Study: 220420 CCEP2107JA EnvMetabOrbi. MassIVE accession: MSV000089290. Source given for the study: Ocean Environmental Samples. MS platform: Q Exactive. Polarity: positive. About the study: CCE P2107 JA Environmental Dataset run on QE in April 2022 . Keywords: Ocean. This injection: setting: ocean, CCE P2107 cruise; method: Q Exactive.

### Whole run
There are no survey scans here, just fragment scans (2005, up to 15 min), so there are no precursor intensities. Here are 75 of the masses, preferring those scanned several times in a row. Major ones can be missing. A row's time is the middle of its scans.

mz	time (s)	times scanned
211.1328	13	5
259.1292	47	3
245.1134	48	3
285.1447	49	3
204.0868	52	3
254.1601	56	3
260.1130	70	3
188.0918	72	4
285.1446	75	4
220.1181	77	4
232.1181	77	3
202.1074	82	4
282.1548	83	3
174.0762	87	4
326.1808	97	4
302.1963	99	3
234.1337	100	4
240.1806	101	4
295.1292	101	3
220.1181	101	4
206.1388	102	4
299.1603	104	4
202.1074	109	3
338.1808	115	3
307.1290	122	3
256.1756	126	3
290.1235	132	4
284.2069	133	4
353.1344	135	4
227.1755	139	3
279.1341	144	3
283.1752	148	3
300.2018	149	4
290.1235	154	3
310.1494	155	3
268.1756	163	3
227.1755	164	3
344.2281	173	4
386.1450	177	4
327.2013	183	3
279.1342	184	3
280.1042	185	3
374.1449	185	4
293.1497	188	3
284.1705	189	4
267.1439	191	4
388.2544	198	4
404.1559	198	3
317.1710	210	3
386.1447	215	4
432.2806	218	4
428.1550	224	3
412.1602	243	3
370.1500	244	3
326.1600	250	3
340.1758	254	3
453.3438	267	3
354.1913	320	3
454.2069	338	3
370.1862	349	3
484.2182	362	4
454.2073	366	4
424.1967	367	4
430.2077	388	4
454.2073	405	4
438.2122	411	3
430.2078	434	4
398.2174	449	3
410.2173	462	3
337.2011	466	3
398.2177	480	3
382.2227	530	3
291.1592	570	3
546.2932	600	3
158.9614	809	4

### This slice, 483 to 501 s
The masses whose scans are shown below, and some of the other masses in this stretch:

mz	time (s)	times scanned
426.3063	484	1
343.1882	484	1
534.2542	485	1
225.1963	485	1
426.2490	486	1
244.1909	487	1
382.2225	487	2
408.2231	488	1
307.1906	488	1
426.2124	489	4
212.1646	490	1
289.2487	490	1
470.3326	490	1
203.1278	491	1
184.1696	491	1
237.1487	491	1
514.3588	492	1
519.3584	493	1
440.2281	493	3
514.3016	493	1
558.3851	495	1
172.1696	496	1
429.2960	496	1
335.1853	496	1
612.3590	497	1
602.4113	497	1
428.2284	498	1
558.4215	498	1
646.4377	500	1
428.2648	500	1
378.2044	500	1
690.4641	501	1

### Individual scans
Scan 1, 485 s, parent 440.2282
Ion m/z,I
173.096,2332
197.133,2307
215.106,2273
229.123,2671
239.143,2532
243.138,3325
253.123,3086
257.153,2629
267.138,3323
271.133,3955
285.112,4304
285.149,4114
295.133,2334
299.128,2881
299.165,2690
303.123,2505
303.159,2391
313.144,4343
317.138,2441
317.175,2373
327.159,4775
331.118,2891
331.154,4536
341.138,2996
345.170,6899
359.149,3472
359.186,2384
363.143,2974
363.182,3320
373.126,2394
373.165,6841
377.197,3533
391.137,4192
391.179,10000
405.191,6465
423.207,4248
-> Ion C22H34NO8+, likely [M+NH4]+ of C22H30O8; structure open. Estimated probability 0.98.
Fragment ions:
  173.096 = C12H13O+
  197.133 = C15H17+
  215.106 = C14H15O2+
  229.123 = C15H17O2+
  239.143 = C17H19O+
  243.138 = C16H19O2+
  295.133 = C19H19O3+
  299.165 = C19H23O3+
  303.159 = C18H23O4+
  313.144 = C19H21O4+
  317.175 = C19H25O4+
  327.159 = C20H23O4+
  331.154 = C19H23O5+
  341.138 = C20H21O5+
  345.170 = C20H25O5+
  359.149 = C20H23O6+
  359.186 = C21H27O5+
  373.165 = C21H25O6+
  377.197 = C21H29O6+
  405.191 = C22H29O7+

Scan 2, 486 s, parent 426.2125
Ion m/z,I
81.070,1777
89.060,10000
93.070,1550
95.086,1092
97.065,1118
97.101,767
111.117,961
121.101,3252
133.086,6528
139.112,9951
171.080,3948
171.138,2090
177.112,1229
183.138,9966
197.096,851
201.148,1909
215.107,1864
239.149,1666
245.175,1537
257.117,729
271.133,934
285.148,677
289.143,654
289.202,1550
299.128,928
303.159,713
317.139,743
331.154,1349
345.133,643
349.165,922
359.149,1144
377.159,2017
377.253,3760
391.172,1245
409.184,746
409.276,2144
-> Ion C21H32NO8+, likely [M+NH4]+ of C21H28O8; structure open. A better scan would help confirm this. Estimated probability 0.85.
Fragment ions:
  81.070 = C6H9+
  89.060 = C4H9O2+
  93.070 = C7H9+
  95.086 = C7H11+
  97.065 = C6H9O+
  97.101 = C7H13+
  111.117 = C8H15+
  121.101 = C9H13+
  133.086 = C6H13O3+
  139.112 = C9H15O+
  171.080 = C12H11O+
  171.138 = C10H19O2+
  177.112 = C8H17O4+
  183.138 = C11H19O2+
  197.096 = C14H13O+
  201.148 = C11H21O3+
  215.107 = C14H15O2+
  239.149 = C10H23O6+
  245.175 = C13H25O4+
  285.148 = C18H21O3+
  289.143 = C17H21O4+
  299.128 = C18H19O4+
  303.159 = C18H23O4+
  317.139 = C18H21O5+
  331.154 = C19H23O5+
  345.133 = C19H21O6+
  349.165 = C19H25O6+
  359.149 = C20H23O6+
  377.159 = C20H25O7+

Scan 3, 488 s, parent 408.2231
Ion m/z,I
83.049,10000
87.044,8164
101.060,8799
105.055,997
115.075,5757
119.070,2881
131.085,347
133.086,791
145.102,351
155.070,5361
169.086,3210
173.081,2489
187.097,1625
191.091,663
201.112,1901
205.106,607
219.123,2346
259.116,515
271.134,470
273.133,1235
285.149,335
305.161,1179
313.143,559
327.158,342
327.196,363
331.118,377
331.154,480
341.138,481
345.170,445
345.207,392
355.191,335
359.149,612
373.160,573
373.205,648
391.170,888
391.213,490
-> Ion C18H34NO9+, likely [M+NH4]+ of C18H30O9; structure open. Estimated probability 0.99. Likely class: Carboxylic acids and derivatives.
Fragment ions:
  83.049 = C5H7O+
  87.044 = C4H7O2+
  101.060 = C5H9O2+
  105.055 = C4H9O3+
  115.075 = C6H11O2+
  119.070 = C5H11O3+
  133.086 = C6H13O3+
  155.070 = C8H11O3+
  169.086 = C9H13O3+
  173.081 = C8H13O4+
  187.097 = C9H15O4+
  191.091 = C8H15O5+
  201.112 = C10H17O4+
  219.123 = C10H19O5+
  273.133 = C13H21O6+
  305.161 = C14H25O7+

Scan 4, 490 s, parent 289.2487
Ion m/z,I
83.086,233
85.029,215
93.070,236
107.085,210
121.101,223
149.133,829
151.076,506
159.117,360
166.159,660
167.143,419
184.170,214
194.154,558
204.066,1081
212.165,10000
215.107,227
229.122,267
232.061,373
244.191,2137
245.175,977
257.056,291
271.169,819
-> Ion formula probably C15H33N2O3+. Estimated probability 0.64.
Fragment ions:
  149.133 = C11H17+
  151.076 = C9H11O2+
  194.154 = C12H20NO+
  212.165 = C12H22NO2+
  244.191 = C13H26NO3+

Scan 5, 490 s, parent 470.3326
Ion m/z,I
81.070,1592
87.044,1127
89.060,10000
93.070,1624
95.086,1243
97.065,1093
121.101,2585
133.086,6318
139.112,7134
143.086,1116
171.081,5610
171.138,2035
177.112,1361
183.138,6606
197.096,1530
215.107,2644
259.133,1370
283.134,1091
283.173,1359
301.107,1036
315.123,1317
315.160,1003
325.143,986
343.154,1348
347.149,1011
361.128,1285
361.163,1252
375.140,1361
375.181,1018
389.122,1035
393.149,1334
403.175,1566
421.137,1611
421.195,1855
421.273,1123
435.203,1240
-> Ion C22H48NO9+, likely [M+NH4]+ of C22H44O9; structure open. Estimated probability 0.92.
Fragment ions:
  81.070 = C6H9+
  87.044 = C4H7O2+
  89.060 = C4H9O2+
  93.070 = C7H9+
  95.086 = C7H11+
  97.065 = C6H9O+
  121.101 = C9H13+
  133.086 = C6H13O3+
  139.112 = C9H15O+
  143.086 = C11H11+
  171.081 = C12H11O+
  171.138 = C10H19O2+
  177.112 = C8H17O4+
  183.138 = C11H19O2+
  197.096 = C14H13O+
  215.107 = C14H15O2+

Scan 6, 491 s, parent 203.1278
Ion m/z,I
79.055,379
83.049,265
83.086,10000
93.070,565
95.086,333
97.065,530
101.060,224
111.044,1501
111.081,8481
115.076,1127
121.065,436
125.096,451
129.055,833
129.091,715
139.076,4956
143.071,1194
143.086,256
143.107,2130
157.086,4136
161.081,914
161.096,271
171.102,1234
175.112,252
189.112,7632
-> Ion C10H19O4+, likely [M+H]+ of C10H18O4; structure open. Estimated probability 0.98. Likely class: Fatty Acyls.
Structure candidates for C10H18O4 [M+H]+, most likely first:
  8-ethoxy-8-oxooctanoic acid, CCOC(=O)CCCCCCC(=O)O (0.18)
  Dimethyl suberate, COC(=O)CCCCCCC(=O)OC (0.13)
  Sebacic acid, O=C(O)CCCCCCCCC(=O)O (0.09)
  COC(=O)CCCCCCCC(=O)O (0.08)
  something else (0.52)
Fragment ions:
  83.086 = C6H11+
  93.070 = C7H9+
  97.065 = C6H9O+
  111.044 = C6H7O2+
  111.081 = C7H11O+
  115.076 = C6H11O2+
  121.065 = C8H9O+
  125.096 = C8H13O+
  129.055 = C6H9O3+
  129.091 = C7H13O2+
  139.076 = C8H11O2+
  143.071 = C7H11O3+
  143.107 = C8H15O2+
  157.086 = C8H13O3+
  161.081 = C7H13O4+
  171.102 = C9H15O3+
  189.112 = C9H17O4+

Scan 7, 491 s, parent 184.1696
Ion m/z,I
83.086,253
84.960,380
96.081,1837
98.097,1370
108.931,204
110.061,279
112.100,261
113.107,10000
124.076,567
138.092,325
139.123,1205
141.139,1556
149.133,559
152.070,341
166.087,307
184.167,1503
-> Ion formula probably C11H22NO+. The call may need more than this one scan. Much of the strong signal is not assigned to this ion.

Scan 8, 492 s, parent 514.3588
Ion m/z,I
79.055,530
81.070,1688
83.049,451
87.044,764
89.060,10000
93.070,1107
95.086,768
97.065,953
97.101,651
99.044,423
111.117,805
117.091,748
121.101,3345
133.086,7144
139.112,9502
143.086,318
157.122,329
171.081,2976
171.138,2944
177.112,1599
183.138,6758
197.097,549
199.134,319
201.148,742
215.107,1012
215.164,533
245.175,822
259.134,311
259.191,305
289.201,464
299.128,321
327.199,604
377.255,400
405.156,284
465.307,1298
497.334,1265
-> Ion C24H52NO10+, likely [M+NH4]+ of C24H48O10; structure open. Estimated probability 0.99. Likely class: Fatty Acyls.
Structure candidates for C24H48O10 [M+NH4]+, most likely first:
  COC(=O)CCCCCCCCOCCOCCOCCOCCOCCOCCOCCO (in silico) (0.10)
  something else (0.90)
Fragment ions:
  79.055 = C6H7+
  81.070 = C6H9+
  83.049 = C5H7O+
  87.044 = C4H7O2+
  89.060 = C4H9O2+
  93.070 = C7H9+
  95.086 = C7H11+
  97.065 = C6H9O+
  97.101 = C7H13+
  99.044 = C5H7O2+
  111.117 = C8H15+
  117.091 = C6H13O2+
  121.101 = C9H13+
  133.086 = C6H13O3+
  139.112 = C9H15O+
  171.081 = C12H11O+
  171.138 = C10H19O2+
  177.112 = C8H17O4+
  183.138 = C11H19O2+
  197.097 = C14H13O+
  201.148 = C11H21O3+
  215.107 = C14H15O2+
  215.164 = C12H23O3+
  245.175 = C13H25O4+
  465.307 = C23H45O9+
  497.334 = C24H49O10+

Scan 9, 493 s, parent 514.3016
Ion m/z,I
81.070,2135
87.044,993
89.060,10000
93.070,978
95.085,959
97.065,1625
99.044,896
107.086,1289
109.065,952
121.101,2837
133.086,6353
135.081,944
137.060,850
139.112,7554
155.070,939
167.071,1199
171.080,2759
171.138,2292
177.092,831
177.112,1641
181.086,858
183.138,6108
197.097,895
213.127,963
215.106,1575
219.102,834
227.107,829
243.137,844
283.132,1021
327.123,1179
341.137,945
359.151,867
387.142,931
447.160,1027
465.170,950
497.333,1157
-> Ion formula probably C26H44NO9+. Estimated probability 0.57.
Fragment ions:
  81.070 = C6H9+
  87.044 = C4H7O2+
  89.060 = C4H9O2+
  93.070 = C7H9+
  95.085 = C7H11+
  97.065 = C6H9O+
  99.044 = C5H7O2+
  107.086 = C8H11+
  109.065 = C7H9O+
  121.101 = C9H13+
  133.086 = C6H13O3+
  135.081 = C9H11O+
  137.060 = C8H9O2+
  139.112 = C9H15O+
  155.070 = C8H11O3+
  167.071 = C9H11O3+
  171.080 = C12H11O+
  171.138 = C10H19O2+
  177.092 = C11H13O2+
  177.112 = C8H17O4+
  181.086 = C10H13O3+
  183.138 = C11H19O2+
  197.097 = C14H13O+
  213.127 = C15H17O+
  215.106 = C14H15O2+
  219.102 = C13H15O3+
  227.107 = C15H15O2+
  243.137 = C16H19O2+

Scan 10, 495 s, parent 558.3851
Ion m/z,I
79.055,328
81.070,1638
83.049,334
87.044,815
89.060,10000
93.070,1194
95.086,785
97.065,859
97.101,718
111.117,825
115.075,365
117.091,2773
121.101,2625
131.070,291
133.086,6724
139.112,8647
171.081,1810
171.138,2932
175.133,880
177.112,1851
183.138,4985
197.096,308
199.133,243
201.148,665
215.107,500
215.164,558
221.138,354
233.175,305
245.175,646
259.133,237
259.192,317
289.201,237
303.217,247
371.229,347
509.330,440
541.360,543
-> Ion C26H56NO11+, likely [M+NH4]+ of C26H52O11; structure open. Estimated probability 0.93.
Fragment ions:
  81.070 = C6H9+
  87.044 = C4H7O2+
  89.060 = C4H9O2+
  93.070 = C7H9+
  95.086 = C7H11+
  97.065 = C6H9O+
  97.101 = C7H13+
  111.117 = C8H15+
  117.091 = C6H13O2+
  121.101 = C9H13+
  133.086 = C6H13O3+
  139.112 = C9H15O+
  171.081 = C12H11O+
  171.138 = C10H19O2+
  175.133 = C9H19O3+
  177.112 = C8H17O4+
  183.138 = C11H19O2+
  201.148 = C11H21O3+
  215.107 = C14H15O2+
  215.164 = C12H23O3+
  245.175 = C13H25O4+
  541.360 = C26H53O11+

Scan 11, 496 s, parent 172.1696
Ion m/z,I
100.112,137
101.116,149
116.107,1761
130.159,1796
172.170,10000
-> Ion C10H22NO+, likely [M+H]+ of C10H21NO; structure open. Estimated probability 0.90. Likely class: Carboxylic acids and derivatives.
Structure candidates for C10H21NO [M+H]+, most likely first:
  N,N-Dibutylacetamide, CCCCN(CCCC)C(C)=O (0.29)
  something else (0.71)
Fragment ions:
  100.112 = C6H14N+
  116.107 = C6H14NO+
  130.159 = C8H20N+
  172.170 = C10H22NO+ (precursor)

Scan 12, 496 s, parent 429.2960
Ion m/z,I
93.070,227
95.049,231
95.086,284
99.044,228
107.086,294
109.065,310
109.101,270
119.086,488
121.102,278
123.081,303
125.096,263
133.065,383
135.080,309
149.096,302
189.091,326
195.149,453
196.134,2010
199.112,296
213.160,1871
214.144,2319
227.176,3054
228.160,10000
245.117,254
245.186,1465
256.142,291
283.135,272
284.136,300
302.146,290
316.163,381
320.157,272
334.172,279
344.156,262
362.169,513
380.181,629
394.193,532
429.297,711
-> Ion C22H41N2O6+, likely [M+H]+ of C22H40N2O6; structure open. Estimated probability 0.97. Likely class: Fatty Acyls.
Structure candidates for C22H40N2O6 [M+H]+, most likely first:
  O=C(O)CCCCCCCCC(=O)NCCNC(=O)CCCCCCCCC(=O)O (0.18)
  COC(=O)CCCCCCCC(=O)NCCNC(=O)CCCCCCCC(=O)OC (in silico) (0.06)
  something else (0.76)
Fragment ions:
  119.086 = C9H11+
  195.149 = C11H19N2O+
  196.134 = C11H18NO2+
  213.160 = C11H21N2O2+
  214.144 = C11H20NO3+
  227.176 = C12H23N2O2+
  228.160 = C12H22NO3+
  245.186 = C12H25N2O3+
  429.297 = C22H41N2O6+ (precursor)

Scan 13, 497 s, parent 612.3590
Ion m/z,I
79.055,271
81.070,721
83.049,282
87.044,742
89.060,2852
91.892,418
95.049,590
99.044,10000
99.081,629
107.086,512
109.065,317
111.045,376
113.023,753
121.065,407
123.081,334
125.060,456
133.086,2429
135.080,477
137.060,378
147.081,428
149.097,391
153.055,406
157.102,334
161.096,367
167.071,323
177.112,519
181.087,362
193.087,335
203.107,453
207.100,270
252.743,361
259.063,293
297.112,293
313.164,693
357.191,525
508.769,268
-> Ion C28H54NO13+, likely [M+NH4]+ of C28H50O13; structure open. Estimated probability 0.93.
Fragment ions:
  81.070 = C6H9+
  87.044 = C4H7O2+
  89.060 = C4H9O2+
  95.049 = C6H7O+
  99.044 = C5H7O2+
  99.081 = C6H11O+
  107.086 = C8H11+
  113.023 = C5H5O3+
  121.065 = C8H9O+
  125.060 = C7H9O2+
  133.086 = C6H13O3+
  135.080 = C9H11O+
  147.081 = C10H11O+
  153.055 = C8H9O3+
  177.112 = C8H17O4+
  203.107 = C13H15O2+

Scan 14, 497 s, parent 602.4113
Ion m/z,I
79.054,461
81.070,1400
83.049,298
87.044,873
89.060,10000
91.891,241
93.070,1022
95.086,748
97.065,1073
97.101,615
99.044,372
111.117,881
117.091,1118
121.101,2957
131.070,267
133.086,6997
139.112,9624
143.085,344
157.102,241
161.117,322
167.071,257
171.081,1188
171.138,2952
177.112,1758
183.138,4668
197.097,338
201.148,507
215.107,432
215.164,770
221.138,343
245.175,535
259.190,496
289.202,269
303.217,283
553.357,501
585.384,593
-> Ion C28H60NO12+, likely [M+NH4]+ of C28H56O12; structure open. Estimated probability 0.99. Likely class: Fatty Acyls.
Fragment ions:
  79.054 = C6H7+
  81.070 = C6H9+
  87.044 = C4H7O2+
  89.060 = C4H9O2+
  93.070 = C7H9+
  95.086 = C7H11+
  97.065 = C6H9O+
  97.101 = C7H13+
  111.117 = C8H15+
  117.091 = C6H13O2+
  121.101 = C9H13+
  133.086 = C6H13O3+
  139.112 = C9H15O+
  171.081 = C12H11O+
  171.138 = C10H19O2+
  177.112 = C8H17O4+
  183.138 = C11H19O2+
  201.148 = C11H21O3+
  215.107 = C14H15O2+
  215.164 = C12H23O3+
  245.175 = C13H25O4+
  259.190 = C14H27O4+
  585.384 = C28H57O12+

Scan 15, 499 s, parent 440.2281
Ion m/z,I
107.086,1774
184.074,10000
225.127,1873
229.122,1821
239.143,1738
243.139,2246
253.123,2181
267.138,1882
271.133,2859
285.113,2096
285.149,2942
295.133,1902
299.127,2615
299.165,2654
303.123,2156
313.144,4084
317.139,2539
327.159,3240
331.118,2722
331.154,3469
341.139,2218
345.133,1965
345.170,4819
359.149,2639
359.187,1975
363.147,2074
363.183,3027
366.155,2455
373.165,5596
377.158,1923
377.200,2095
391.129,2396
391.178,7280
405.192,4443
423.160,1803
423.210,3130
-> Mass differences fit H2O + NH3 to 405.192. By mass alone: 107.086 C8H11+. Formula: undetermined. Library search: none.

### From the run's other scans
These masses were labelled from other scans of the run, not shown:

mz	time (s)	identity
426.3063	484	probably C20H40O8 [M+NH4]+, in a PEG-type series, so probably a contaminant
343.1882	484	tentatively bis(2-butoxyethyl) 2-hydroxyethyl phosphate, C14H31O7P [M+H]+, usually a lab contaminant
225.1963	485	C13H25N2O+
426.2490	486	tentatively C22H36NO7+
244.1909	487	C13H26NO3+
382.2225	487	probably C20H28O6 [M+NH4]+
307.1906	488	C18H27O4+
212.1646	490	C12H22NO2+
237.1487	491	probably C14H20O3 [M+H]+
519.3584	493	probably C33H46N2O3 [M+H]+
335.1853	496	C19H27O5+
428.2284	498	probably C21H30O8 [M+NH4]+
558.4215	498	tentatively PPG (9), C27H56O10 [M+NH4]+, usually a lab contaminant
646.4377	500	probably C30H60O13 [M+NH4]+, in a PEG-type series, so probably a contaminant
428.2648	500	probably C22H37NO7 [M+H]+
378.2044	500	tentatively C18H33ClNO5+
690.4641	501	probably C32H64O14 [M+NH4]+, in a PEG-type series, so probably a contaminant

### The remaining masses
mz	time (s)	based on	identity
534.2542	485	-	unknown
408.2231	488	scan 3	probably C18H30O9 [M+NH4]+
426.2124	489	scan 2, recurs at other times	probably C21H28O8 [M+NH4]+ (perhaps background, or a peak's tail)
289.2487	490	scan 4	tentatively C15H33N2O3+
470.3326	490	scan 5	probably C22H44O9 [M+NH4]+, in a PEG-type series, so probably a contaminant
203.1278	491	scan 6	probably C10H18O4 [M+H]+
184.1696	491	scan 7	tentatively C11H22NO+ (the spectrum may be mixed)
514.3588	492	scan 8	probably C24H48O10 [M+NH4]+, in a PEG-type series, so probably a contaminant
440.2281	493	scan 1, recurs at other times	probably C22H30O8 [M+NH4]+ (perhaps background, or a peak's tail)
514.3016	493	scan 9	tentatively C26H44NO9+
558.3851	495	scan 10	probably C26H52O11 [M+NH4]+, in a PEG-type series, so probably a contaminant
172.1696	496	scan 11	probably C10H21NO [M+H]+
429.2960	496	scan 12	probably C22H40N2O6 [M+H]+
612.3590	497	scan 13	probably C28H50O13 [M+NH4]+
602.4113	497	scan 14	probably C28H56O12 [M+NH4]+, in a PEG-type series, so probably a contaminant